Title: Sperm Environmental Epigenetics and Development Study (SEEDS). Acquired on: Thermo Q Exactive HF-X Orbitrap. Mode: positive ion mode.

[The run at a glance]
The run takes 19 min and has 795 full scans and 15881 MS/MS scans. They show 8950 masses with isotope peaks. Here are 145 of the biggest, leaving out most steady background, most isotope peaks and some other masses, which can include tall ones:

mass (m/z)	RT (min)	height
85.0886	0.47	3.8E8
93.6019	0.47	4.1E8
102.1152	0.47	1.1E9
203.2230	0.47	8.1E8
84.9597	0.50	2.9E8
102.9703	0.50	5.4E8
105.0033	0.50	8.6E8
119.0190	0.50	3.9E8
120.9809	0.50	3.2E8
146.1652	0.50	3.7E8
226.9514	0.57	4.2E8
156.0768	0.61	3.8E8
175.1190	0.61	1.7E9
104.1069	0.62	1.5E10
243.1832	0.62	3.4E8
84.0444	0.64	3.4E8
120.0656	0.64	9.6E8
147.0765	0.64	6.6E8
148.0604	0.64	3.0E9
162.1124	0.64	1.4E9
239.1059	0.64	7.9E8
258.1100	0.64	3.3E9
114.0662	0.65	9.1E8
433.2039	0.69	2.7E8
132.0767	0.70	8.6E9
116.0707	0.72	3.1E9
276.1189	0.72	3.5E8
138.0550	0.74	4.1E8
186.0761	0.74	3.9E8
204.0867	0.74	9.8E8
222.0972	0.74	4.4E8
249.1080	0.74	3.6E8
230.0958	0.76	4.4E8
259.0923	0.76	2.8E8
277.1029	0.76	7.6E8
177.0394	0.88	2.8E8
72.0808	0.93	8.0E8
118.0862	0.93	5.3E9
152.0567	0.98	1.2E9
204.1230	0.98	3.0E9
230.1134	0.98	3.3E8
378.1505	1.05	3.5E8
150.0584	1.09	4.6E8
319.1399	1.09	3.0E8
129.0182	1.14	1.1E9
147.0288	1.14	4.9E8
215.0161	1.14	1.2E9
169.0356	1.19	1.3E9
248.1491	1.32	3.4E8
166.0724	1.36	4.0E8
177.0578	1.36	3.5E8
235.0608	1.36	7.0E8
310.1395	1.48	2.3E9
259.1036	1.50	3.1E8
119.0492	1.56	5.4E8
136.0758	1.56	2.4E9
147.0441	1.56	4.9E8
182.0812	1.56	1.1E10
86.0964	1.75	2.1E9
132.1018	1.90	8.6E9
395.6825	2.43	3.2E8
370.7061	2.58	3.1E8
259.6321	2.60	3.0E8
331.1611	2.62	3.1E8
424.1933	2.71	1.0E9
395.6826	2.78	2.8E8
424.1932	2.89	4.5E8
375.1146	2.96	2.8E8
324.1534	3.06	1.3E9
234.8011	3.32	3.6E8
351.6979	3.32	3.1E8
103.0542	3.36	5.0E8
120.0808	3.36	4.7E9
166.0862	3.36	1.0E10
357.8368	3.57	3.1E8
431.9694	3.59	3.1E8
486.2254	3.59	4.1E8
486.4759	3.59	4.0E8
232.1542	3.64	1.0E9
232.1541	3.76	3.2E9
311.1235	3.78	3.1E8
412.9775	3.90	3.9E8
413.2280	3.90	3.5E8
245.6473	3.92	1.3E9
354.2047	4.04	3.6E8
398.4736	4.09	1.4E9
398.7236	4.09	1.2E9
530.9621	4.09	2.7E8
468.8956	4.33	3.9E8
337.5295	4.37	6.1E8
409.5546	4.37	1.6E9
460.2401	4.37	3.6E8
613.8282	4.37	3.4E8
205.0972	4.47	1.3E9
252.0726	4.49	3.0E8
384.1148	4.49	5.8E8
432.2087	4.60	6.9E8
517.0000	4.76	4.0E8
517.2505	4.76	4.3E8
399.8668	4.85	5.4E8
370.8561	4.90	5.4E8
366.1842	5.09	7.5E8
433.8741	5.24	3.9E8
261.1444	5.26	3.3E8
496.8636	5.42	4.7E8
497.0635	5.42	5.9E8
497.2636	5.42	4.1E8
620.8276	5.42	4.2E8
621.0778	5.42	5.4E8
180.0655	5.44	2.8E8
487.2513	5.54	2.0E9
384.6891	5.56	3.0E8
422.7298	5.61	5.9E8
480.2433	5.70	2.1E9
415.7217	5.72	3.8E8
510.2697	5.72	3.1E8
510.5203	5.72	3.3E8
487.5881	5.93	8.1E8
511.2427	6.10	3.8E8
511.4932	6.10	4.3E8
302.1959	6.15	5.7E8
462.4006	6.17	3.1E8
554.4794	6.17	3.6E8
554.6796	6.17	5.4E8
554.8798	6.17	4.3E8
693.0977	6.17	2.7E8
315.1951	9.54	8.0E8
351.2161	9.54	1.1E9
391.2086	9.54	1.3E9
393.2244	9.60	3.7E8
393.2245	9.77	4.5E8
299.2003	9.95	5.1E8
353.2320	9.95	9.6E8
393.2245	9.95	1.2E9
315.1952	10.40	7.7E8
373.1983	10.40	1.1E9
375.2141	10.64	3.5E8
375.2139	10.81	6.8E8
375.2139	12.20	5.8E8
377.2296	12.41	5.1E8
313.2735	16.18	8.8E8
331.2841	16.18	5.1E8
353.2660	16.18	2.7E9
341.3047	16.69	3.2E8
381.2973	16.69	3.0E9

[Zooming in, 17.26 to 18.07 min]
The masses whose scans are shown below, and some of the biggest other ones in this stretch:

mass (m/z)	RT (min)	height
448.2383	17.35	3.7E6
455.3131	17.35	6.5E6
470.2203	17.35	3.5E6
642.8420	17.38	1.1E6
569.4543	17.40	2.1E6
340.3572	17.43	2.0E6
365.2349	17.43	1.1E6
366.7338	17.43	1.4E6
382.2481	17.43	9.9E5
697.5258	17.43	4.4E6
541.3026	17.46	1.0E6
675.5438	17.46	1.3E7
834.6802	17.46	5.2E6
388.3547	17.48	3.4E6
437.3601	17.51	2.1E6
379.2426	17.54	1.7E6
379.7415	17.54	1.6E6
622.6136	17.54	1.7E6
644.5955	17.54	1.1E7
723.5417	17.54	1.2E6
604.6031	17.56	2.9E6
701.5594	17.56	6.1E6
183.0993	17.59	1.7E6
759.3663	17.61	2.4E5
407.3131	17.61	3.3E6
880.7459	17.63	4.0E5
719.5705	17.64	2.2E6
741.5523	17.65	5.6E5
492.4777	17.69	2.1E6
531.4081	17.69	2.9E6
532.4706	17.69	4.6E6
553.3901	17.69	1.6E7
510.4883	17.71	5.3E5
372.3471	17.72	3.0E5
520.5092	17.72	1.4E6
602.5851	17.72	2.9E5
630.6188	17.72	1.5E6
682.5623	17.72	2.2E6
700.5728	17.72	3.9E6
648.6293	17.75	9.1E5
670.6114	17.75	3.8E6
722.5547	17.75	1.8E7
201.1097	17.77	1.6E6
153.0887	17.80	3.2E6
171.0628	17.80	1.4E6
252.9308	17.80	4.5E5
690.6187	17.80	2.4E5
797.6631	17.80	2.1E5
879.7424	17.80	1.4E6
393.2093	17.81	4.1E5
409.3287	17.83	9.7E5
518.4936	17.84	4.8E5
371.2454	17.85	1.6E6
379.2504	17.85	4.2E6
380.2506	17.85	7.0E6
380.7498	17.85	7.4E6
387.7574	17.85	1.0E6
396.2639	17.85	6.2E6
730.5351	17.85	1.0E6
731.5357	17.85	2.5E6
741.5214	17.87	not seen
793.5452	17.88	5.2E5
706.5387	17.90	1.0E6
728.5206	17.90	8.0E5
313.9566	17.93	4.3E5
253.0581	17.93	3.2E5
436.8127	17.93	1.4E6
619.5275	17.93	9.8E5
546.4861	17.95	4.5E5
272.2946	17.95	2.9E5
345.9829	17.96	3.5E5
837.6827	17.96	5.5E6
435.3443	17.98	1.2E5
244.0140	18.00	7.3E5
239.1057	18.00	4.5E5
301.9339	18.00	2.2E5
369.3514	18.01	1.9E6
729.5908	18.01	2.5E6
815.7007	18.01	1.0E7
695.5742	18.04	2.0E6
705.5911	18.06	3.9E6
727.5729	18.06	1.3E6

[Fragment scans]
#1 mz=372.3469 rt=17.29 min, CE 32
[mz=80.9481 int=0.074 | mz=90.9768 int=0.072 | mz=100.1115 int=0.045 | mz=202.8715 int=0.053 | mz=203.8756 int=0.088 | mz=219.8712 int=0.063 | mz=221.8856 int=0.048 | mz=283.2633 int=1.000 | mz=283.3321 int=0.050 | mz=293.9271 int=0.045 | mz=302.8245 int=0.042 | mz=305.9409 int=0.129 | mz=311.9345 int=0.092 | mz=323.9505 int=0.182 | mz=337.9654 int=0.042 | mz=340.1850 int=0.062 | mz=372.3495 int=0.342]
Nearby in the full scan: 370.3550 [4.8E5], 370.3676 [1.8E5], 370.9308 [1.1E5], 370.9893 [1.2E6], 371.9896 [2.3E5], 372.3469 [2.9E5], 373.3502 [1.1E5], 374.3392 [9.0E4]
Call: Tentative composition C22H46NO3+.
Peak formulas, by exact mass: 372.3495 precursor; 283.2633 C18H35O2+ (loss of C4H11NO); 100.1115 C6H14N+

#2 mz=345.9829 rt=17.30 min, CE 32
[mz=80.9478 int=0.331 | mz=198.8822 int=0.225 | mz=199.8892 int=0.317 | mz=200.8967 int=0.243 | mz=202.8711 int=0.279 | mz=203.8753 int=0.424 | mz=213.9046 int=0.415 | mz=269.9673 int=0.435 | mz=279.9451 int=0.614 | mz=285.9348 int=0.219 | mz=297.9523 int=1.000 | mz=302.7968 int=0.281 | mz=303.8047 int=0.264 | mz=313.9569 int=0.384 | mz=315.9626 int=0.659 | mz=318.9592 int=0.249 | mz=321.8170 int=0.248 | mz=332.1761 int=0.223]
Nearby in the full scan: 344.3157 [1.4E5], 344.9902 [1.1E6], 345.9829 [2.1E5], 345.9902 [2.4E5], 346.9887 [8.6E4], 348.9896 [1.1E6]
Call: Likely inorganic or metal-containing ion. The spectrum may be mixed.

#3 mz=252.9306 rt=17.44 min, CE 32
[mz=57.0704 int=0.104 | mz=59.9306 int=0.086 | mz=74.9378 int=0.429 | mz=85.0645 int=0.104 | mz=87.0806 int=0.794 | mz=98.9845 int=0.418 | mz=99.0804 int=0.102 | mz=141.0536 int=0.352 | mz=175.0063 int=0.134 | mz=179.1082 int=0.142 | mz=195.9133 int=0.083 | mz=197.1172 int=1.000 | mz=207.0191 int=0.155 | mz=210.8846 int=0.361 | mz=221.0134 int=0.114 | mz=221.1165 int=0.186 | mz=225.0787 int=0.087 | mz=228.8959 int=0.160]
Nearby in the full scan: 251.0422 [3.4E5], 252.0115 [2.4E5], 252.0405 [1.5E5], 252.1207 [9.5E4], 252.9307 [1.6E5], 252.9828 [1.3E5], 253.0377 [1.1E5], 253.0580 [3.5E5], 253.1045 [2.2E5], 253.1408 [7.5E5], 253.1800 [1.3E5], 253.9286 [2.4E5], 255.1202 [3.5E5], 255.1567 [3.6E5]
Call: Losses from the precursor: C3H6 to 210.8846. The spectrum may be mixed.

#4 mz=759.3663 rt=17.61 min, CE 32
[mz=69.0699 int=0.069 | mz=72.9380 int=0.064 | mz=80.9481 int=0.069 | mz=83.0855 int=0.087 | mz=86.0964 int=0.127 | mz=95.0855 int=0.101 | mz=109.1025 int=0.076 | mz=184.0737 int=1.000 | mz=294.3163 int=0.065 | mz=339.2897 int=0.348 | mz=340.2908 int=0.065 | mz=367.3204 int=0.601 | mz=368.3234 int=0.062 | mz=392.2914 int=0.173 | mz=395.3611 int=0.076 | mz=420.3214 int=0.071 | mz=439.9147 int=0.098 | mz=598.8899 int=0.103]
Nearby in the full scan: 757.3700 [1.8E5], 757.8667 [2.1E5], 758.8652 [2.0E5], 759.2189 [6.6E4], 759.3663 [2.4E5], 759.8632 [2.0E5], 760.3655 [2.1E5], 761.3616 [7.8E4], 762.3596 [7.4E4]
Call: Low-mass fragments fit 95.0855 C7H11+, 86.0964 C5H12N+, 83.0855 C6H11+, 69.0699 C5H9+. The spectrum may be mixed.

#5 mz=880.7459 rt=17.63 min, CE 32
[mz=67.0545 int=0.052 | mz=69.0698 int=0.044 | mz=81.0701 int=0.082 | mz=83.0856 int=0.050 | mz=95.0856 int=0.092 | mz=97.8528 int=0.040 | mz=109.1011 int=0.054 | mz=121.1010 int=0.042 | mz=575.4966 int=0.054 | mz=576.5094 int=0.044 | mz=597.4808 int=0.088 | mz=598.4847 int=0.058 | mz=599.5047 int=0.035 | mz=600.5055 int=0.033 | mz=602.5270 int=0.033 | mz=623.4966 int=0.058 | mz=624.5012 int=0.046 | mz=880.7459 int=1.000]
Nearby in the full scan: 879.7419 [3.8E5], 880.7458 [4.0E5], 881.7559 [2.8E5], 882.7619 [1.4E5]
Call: Tentative composition C55H100NaO6+.

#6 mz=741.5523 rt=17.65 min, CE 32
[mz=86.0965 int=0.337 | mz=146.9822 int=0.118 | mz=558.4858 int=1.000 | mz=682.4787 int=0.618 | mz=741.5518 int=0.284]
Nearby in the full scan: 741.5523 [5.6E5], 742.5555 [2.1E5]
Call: C39H79N2NaO7P+; most likely C39H79N2O7P as [M+Na]+. No structure assigned. Class: Sphingolipids.
Peak formulas, by exact mass: 741.5518 precursor; 682.4787 C36H70NNaO7P+ (loss of C3H9N); 558.4858 C34H65NNaO3+; 146.9822 C2H5NaO4P+; 86.0965 C5H12N+

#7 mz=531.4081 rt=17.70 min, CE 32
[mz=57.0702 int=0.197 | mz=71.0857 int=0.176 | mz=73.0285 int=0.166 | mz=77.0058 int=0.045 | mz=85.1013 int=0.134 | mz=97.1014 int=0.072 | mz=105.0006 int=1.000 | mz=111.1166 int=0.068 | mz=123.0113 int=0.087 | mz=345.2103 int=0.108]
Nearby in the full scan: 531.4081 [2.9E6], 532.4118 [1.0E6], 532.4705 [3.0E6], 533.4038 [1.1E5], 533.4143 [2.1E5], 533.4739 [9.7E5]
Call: Level 3: C30H58O5S | [M+H]+ | C(CC)CCC(O)CCCCCCOC(=O)CCSCCC(=O)OCCCCCCCCCCCC or isomer Chain, branch and double-bond positions are not determined. Belongs to Organic acids and derivatives / Carboxylic acids and derivatives.
Peak formulas, by exact mass: 345.2103 C18H33O4S+; 123.0113 C3H7O3S+; 111.1166 C8H15+; 105.0006 C3H5O2S+; 97.1014 C7H13+; 85.1013 C6H13+; 77.0058 C2H5OS+; 73.0285 C3H5O2+; 71.0857 C5H11+

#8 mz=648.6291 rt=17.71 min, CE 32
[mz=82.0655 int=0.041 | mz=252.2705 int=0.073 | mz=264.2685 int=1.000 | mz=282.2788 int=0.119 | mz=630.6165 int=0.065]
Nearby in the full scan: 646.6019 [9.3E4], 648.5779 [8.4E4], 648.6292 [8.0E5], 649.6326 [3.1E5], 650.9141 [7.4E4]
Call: Level 3: Cer 18:1;O2/24:1 | C42H81NO3 | [M+H]+. Double-bond positions are not determined.
Peak formulas, by exact mass: 630.6165 C42H80NO2+ (loss of H2O); 282.2788 C18H36NO+; 264.2685 C18H34N+; 82.0655 C5H8N+

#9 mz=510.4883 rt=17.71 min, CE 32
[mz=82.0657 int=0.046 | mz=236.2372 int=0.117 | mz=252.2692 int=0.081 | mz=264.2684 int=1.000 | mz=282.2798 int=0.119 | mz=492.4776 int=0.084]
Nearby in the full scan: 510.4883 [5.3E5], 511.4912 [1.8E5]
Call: Level 3: Cer 18:1;O2/14:0 | C32H63NO3 | [M+H]+. Double-bond positions are not determined.
Peak formulas, by exact mass: 492.4776 C32H62NO2+ (loss of H2O); 282.2798 C18H36NO+; 264.2684 C18H34N+; 252.2692 C17H34N+; 236.2372 C16H30N+; 82.0657 C5H8N+

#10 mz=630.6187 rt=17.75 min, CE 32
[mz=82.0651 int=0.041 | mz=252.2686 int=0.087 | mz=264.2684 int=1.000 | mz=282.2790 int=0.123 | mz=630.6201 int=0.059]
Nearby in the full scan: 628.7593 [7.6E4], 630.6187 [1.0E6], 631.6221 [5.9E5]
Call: Appears at about the same time as scan 8, and the two masses fit one molecule, C42H81NO3, as [M+H]+ there and [M+H-H2O]+ here. [M+H-H2O]+ of Cer 18:1;O2/24:1, C42H81NO3 (rule-based lipid annotation).
Peak formulas, by exact mass: 630.6201 precursor; 282.2790 C18H36NO+; 264.2684 C18H34N+; 252.2686 C17H34N+; 82.0651 C5H8N+

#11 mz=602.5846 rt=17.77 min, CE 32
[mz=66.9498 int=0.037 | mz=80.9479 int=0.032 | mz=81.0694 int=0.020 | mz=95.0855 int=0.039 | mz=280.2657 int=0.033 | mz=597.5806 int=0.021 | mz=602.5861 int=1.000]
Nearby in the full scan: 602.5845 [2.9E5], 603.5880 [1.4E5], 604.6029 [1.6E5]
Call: The ion is C38H77NNaO2+. Another ion of the same compound would help confirm this.

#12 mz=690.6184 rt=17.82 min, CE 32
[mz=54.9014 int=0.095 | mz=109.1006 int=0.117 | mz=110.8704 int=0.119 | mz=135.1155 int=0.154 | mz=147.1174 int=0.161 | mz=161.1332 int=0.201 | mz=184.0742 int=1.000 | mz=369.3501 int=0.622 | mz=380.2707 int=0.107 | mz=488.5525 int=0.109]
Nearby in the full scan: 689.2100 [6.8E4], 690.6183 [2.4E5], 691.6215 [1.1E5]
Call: Fragments are those of a cholesteryl ester. Mass fits CE 20:4, C47H76O2, as [M+NH4]+. The chain is known only by its carbons and double bonds.
Peak formulas, by exact mass: 380.2707 C26H36O2+•; 161.1332 C12H17+; 147.1174 C11H15+; 109.1006 C8H13+

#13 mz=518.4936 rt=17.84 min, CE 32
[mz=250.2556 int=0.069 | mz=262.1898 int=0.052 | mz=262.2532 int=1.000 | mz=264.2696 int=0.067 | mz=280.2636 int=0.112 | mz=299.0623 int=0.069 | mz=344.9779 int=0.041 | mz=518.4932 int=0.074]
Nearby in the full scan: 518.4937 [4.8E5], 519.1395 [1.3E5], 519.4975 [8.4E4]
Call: C34H64NO2+; most likely C34H65NO3 as [M+H-H2O]+. No structure assigned.
Peak formulas, by exact mass: 518.4932 precursor; 280.2636 C18H34NO+; 264.2696 C18H34N+; 262.2532 C18H32N+

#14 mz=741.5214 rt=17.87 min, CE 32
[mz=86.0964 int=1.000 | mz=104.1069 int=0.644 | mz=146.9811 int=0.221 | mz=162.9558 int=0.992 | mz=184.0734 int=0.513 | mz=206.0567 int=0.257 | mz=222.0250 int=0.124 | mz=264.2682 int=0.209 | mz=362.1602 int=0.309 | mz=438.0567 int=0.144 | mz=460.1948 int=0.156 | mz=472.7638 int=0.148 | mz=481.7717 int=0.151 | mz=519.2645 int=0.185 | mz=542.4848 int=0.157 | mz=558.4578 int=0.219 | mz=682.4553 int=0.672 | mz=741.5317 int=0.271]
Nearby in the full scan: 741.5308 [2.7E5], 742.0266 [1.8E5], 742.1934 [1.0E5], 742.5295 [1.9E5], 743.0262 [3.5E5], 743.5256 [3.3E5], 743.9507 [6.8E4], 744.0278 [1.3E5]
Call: Low-mass fragments fit 104.1069 C5H14NO+, 86.0964 C5H12N+.

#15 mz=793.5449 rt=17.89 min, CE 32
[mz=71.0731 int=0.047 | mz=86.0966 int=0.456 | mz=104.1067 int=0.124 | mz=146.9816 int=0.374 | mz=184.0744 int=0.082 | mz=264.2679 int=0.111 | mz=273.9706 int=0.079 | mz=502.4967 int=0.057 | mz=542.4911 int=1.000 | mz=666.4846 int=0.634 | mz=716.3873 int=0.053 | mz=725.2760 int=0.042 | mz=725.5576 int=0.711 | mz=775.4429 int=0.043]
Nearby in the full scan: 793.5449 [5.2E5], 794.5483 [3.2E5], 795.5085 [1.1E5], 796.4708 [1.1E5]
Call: Low-mass fragments fit 104.1067 C5H14NO+, 86.0966 C5H12N+.

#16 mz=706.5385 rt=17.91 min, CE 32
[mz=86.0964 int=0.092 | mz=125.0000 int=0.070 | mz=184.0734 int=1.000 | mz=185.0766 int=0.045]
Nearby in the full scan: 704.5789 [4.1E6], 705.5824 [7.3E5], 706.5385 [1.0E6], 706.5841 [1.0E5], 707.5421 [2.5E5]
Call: phosphatidylcholine; PC 30:0; C38H76NO8P; [M+H]+. Sum composition; the individual chains are not resolved.
Peak formulas, by exact mass: 184.0734 C5H15NO4P+; 125.0000 C2H6O4P+; 86.0964 C5H12N+

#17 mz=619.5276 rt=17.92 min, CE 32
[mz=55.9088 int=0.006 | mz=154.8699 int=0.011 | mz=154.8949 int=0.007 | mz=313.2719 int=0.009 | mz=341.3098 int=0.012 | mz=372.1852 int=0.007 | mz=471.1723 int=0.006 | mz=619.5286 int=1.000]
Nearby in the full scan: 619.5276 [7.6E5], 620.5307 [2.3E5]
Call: The ion is C37H72NaO5+. A better scan would help confirm this.

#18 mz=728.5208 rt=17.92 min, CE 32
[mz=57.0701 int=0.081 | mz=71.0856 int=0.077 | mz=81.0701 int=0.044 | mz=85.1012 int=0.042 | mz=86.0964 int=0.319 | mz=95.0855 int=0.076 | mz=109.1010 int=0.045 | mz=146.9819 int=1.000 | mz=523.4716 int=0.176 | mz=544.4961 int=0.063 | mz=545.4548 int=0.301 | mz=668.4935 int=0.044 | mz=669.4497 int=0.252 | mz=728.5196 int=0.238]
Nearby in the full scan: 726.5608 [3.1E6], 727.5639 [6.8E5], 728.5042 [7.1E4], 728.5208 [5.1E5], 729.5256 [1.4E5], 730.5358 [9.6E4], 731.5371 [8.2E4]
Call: Appears at about the same time as scan 16, and together they fit one molecule, C38H76NO8P, as [M+H]+ there and [M+Na]+ here. That would make the ion C38H76NNaO8P+.
Peak formulas, by exact mass: 728.5196 precursor; 146.9819 C2H5NaO4P+; 109.1010 C8H13+; 95.0855 C7H11+; 86.0964 C5H12N+; 85.1012 C6H13+; 81.0701 C6H9+; 71.0856 C5H11+; 57.0701 C4H9+

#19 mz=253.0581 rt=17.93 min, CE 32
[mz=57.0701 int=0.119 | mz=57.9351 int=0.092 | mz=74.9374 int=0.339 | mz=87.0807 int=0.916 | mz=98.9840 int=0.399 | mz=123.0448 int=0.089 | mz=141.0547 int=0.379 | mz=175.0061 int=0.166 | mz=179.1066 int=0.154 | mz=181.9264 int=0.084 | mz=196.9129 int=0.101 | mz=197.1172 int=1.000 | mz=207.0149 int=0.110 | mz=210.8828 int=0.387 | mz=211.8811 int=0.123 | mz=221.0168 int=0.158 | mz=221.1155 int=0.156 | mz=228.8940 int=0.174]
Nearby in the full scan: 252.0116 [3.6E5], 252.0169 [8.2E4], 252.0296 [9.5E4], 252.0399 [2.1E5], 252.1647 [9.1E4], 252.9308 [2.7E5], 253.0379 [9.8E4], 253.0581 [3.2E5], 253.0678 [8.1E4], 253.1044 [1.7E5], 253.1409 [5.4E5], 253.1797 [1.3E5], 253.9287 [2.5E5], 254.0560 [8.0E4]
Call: Low-mass fragments fit 141.0547 C7H9O3+, 87.0807 C5H11O+, 57.0701 C4H9+. The spectrum may be mixed.

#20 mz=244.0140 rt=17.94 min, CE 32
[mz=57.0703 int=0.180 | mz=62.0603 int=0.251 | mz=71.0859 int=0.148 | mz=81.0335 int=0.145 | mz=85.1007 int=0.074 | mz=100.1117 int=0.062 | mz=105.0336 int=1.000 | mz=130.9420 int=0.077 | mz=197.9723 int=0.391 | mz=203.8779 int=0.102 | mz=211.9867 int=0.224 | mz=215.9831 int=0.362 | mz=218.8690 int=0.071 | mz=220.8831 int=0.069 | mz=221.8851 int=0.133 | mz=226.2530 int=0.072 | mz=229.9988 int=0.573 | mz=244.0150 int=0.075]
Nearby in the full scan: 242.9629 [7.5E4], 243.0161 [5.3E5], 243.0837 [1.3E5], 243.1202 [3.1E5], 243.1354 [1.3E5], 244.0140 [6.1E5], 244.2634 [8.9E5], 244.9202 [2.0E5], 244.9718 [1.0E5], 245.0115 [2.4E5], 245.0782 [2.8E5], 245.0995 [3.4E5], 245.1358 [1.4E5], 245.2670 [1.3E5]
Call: Losses from the precursor: C2H4 to 215.9831, C2H6O to 197.9723. Low-mass fragments fit 62.0603 C2H8NO+. The spectrum may be mixed.

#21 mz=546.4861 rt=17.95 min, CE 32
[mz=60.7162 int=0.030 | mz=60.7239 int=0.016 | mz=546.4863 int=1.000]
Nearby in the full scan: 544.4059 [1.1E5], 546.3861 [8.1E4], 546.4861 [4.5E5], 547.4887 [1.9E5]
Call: The ion is C33H65NNaO3+. Another ion of the same compound would help confirm this.

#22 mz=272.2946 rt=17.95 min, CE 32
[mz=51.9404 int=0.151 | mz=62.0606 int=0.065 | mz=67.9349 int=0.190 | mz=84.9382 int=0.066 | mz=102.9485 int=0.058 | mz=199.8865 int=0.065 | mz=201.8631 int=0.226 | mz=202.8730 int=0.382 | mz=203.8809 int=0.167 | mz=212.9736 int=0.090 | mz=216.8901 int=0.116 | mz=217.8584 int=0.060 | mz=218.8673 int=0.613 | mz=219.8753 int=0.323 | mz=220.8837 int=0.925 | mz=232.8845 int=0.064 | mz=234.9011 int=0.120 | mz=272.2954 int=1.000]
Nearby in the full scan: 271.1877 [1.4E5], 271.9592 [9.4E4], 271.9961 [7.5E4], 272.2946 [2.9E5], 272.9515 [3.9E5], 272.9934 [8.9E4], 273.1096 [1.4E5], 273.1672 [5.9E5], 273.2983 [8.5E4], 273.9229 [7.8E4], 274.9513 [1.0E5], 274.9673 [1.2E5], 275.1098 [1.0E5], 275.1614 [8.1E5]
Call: Likely inorganic or metal-containing ion. The spectrum may be mixed.

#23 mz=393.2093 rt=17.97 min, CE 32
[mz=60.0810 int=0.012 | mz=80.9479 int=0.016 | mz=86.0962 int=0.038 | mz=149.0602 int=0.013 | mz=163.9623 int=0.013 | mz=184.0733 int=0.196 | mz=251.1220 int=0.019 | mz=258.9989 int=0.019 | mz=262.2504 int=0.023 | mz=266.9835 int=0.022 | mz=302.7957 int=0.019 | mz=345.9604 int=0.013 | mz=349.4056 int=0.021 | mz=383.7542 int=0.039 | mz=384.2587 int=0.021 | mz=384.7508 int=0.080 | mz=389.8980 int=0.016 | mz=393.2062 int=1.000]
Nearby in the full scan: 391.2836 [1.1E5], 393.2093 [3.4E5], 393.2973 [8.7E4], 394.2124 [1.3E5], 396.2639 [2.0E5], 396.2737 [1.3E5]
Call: Low-mass fragments fit 86.0962 C5H12N+, 60.0810 C3H10N+.

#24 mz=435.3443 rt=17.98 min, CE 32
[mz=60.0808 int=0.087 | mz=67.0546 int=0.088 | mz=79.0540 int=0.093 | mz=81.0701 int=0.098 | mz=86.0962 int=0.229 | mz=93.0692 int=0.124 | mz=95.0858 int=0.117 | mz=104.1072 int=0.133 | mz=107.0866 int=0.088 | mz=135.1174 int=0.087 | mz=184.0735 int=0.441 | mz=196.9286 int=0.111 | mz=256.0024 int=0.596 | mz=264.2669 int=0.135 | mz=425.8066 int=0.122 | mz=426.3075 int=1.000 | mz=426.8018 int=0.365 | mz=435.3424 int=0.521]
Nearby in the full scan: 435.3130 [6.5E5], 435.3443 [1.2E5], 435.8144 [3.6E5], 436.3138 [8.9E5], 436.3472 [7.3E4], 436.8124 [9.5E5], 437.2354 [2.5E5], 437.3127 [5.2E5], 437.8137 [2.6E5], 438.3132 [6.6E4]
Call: Low-mass fragments fit 135.1174 C10H15+, 104.1072 C5H14NO+, 95.0858 C7H11+, 86.0962 C5H12N+, 81.0701 C6H9+, 79.0540 C6H7+, 67.0546 C5H7+, 60.0808 C3H10N+. The spectrum may be mixed.

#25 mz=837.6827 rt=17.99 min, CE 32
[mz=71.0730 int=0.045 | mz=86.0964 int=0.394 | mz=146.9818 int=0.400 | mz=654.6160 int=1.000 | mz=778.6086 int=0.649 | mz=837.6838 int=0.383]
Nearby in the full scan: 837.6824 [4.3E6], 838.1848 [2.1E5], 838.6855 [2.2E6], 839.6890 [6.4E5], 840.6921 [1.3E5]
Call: Probably SM 42:1;O2, C47H95N2O6P, as [M+Na]+.
Peak formulas, by exact mass: 837.6838 precursor; 778.6086 C44H86NNaO6P+ (loss of C3H9N); 654.6160 C42H81NNaO2+; 146.9818 C2H5NaO4P+; 86.0964 C5H12N+

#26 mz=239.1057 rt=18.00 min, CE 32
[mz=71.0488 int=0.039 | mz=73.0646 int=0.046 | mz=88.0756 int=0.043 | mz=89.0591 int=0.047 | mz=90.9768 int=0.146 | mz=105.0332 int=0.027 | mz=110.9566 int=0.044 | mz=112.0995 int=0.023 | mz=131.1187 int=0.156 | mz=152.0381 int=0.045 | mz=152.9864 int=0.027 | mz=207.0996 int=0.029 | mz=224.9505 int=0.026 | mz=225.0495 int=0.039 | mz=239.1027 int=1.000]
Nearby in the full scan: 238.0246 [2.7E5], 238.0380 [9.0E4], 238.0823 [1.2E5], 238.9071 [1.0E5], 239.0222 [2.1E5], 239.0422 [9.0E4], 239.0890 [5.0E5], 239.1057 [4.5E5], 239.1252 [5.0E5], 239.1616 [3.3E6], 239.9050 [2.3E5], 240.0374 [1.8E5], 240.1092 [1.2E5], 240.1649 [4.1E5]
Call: Low-mass fragments fit 88.0756 C4H10NO+, 73.0646 C4H9O+, 71.0488 C4H7O+. The spectrum may be mixed.

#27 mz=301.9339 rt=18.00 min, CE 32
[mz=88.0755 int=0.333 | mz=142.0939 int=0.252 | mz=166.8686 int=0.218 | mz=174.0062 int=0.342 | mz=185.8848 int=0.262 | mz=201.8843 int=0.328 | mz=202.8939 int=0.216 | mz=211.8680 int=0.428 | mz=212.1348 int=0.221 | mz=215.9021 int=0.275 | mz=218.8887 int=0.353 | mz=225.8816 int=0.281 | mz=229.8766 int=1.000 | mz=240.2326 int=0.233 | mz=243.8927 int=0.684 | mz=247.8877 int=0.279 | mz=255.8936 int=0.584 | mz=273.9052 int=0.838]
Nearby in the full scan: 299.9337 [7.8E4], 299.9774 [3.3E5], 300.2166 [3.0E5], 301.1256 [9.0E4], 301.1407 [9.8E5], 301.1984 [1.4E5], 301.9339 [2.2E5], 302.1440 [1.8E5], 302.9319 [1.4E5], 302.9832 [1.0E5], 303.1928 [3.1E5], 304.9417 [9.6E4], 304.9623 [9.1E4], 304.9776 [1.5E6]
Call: Likely inorganic or metal-containing ion. The spectrum may be mixed.

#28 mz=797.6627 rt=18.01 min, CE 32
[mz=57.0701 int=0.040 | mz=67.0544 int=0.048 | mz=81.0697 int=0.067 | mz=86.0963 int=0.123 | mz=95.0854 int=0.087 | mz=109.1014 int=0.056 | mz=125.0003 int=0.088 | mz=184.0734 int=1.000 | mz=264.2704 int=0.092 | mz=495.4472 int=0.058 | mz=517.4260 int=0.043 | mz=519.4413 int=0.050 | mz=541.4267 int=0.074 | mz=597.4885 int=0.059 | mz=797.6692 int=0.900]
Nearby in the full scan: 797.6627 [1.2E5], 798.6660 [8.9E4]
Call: Low-mass fragments fit 109.1014 C8H13+, 95.0854 C7H11+, 86.0963 C5H12N+, 81.0697 C6H9+.

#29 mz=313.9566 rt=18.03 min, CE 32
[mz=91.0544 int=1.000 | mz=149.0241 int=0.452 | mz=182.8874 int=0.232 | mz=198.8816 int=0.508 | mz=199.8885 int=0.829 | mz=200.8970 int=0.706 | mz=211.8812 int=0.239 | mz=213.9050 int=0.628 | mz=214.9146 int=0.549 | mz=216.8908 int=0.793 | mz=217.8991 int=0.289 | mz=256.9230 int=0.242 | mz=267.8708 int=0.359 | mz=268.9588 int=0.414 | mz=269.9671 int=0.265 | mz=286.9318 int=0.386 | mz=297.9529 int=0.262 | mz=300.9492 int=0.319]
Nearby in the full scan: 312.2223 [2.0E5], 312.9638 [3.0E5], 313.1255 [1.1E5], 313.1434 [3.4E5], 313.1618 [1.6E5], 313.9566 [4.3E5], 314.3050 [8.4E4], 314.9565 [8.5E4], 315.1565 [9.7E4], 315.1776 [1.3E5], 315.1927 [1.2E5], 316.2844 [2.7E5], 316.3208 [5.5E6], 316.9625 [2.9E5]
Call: Likely inorganic or metal-containing ion.

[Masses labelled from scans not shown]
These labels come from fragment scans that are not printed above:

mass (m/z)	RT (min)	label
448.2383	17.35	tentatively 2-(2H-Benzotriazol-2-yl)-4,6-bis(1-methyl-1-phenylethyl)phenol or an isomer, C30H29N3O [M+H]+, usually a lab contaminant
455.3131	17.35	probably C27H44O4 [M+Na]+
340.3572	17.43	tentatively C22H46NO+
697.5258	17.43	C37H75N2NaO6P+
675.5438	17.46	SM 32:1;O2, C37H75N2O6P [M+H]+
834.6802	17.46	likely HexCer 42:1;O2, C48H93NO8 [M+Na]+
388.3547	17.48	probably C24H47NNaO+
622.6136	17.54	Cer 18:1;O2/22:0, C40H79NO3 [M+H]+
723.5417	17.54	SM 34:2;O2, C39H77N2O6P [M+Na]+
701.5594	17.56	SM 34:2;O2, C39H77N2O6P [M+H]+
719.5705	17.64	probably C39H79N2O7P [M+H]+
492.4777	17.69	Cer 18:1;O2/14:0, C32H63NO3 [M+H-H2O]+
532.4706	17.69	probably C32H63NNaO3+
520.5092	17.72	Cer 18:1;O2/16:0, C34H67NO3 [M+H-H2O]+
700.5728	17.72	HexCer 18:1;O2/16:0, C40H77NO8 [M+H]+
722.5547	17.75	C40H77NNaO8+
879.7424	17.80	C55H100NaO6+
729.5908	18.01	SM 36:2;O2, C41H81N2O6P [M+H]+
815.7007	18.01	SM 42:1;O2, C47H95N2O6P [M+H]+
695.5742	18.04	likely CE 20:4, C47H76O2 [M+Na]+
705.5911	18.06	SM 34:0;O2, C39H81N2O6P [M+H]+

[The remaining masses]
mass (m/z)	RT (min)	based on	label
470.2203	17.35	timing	probably [M+Na]+ of the molecule that gives 448.2383 (C30H29N3O), usually a lab contaminant
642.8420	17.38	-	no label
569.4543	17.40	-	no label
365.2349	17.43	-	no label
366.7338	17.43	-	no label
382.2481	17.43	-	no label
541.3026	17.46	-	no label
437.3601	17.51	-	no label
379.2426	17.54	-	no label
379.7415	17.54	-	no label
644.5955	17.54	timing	probably [M+Na]+ of the molecule that gives 622.6136 (Cer 18:1;O2/22:0)
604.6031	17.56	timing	probably [M+H-H2O]+ of the molecule that gives 622.6136 (Cer 18:1;O2/22:0)
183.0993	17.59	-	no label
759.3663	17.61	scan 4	no label
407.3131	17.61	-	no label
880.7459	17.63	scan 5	perhaps an isotope peak of C55H100NaO6+
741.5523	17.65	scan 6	probably C39H79N2O7P [M+Na]+
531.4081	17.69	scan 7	tentatively CCCCCCCCCCCCOC(=O)CCSCCC(=O)OCCCCCCC(O)CCCCC or an isomer, C30H58O5S [M+H]+, usually a lab contaminant
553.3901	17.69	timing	probably [M+Na]+ of the molecule that gives 531.4081 (tentatively CCCCCCCCCCCCOC(=O)CCSCCC(=O)OCCCCCCC(O)CCCCC or an isomer), usually a lab contaminant
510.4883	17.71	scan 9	Cer 18:1;O2/14:0, C32H63NO3 [M+H]+
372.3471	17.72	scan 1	tentatively C22H46NO3+
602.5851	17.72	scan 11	probably C38H77NNaO2+
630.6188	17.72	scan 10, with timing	probably [M+H-H2O]+ of the molecule that gives 648.6293 (Cer 18:1;O2/24:1)
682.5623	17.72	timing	probably [M+H-H2O]+ of the molecule that gives 700.5728 (HexCer 18:1;O2/16:0)
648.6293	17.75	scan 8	Cer 18:1;O2/24:1, C42H81NO3 [M+H]+
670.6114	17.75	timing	probably [M+Na]+ of the molecule that gives 648.6293 (Cer 18:1;O2/24:1)
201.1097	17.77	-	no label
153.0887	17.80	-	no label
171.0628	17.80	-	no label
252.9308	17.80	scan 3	no label
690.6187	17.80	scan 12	CE 20:4, C47H76O2 [M+NH4]+
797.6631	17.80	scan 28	no label
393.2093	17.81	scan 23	no label
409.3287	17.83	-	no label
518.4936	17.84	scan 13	probably C34H65NO3 [M+H-H2O]+
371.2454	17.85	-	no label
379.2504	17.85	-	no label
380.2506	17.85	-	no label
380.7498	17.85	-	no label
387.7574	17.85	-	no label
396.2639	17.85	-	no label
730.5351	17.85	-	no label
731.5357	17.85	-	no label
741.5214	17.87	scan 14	no label
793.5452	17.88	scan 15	no label
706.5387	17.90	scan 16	PC 30:0, C38H76NO8P [M+H]+
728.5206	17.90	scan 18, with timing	probably [M+Na]+ of the molecule that gives 706.5387 (PC 30:0)
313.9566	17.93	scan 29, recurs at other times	probably an inorganic or metal-containing ion (perhaps background, or a peak's tail)
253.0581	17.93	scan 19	no label
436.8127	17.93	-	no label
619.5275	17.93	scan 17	probably C37H72NaO5+
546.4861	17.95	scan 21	probably C33H65NNaO3+
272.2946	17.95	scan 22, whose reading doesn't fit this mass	no label
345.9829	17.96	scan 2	probably an inorganic or metal-containing ion
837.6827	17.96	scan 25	likely SM 42:1;O2, C47H95N2O6P [M+Na]+
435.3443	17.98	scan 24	no label
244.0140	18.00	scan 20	no label
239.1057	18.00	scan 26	no label
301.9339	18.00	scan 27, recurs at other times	probably an inorganic or metal-containing ion (perhaps background, or a peak's tail)
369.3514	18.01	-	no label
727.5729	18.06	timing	probably [M+Na]+ of the molecule that gives 705.5911 (SM 34:0;O2)

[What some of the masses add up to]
- At 17.35 min, 2 masses probably come from one molecule, tentatively 2-(2H-Benzotriazol-2-yl)-4,6-bis(1-methyl-1-phenylethyl)phenol or an isomer (C30H29N3O), usually a lab contaminant: 448.2383 [M+H]+ and 470.2203 [M+Na]+.
- At 17.54 min, 3 masses probably come from one molecule, Cer 18:1;O2/22:0 (C40H79NO3): 622.6136 [M+H]+, 644.5955 [M+Na]+ and 604.6031 [M+H-H2O]+.
- At 17.69 min, 2 masses probably come from one molecule, tentatively CCCCCCCCCCCCOC(=O)CCSCCC(=O)OCCCCCCC(O)CCCCC or an isomer (C30H58O5S), usually a lab contaminant: 531.4081 [M+H]+ and 553.3901 [M+Na]+.
- At 17.72 min, 2 masses probably come from one molecule, HexCer 18:1;O2/16:0 (C40H77NO8): 700.5728 [M+H]+ and 682.5623 [M+H-H2O]+.
- At 17.75 min, 3 masses probably come from one molecule, Cer 18:1;O2/24:1 (C42H81NO3): 648.6293 [M+H]+, 670.6114 [M+Na]+ and 630.6188 [M+H-H2O]+.
- At 17.90 min, 2 masses probably come from one molecule, PC 30:0 (C38H76NO8P): 706.5387 [M+H]+ and 728.5206 [M+Na]+.
- At 18.06 min, 2 masses probably come from one molecule, SM 34:0;O2 (C39H81N2O6P): 705.5911 [M+H]+ and 727.5729 [M+Na]+.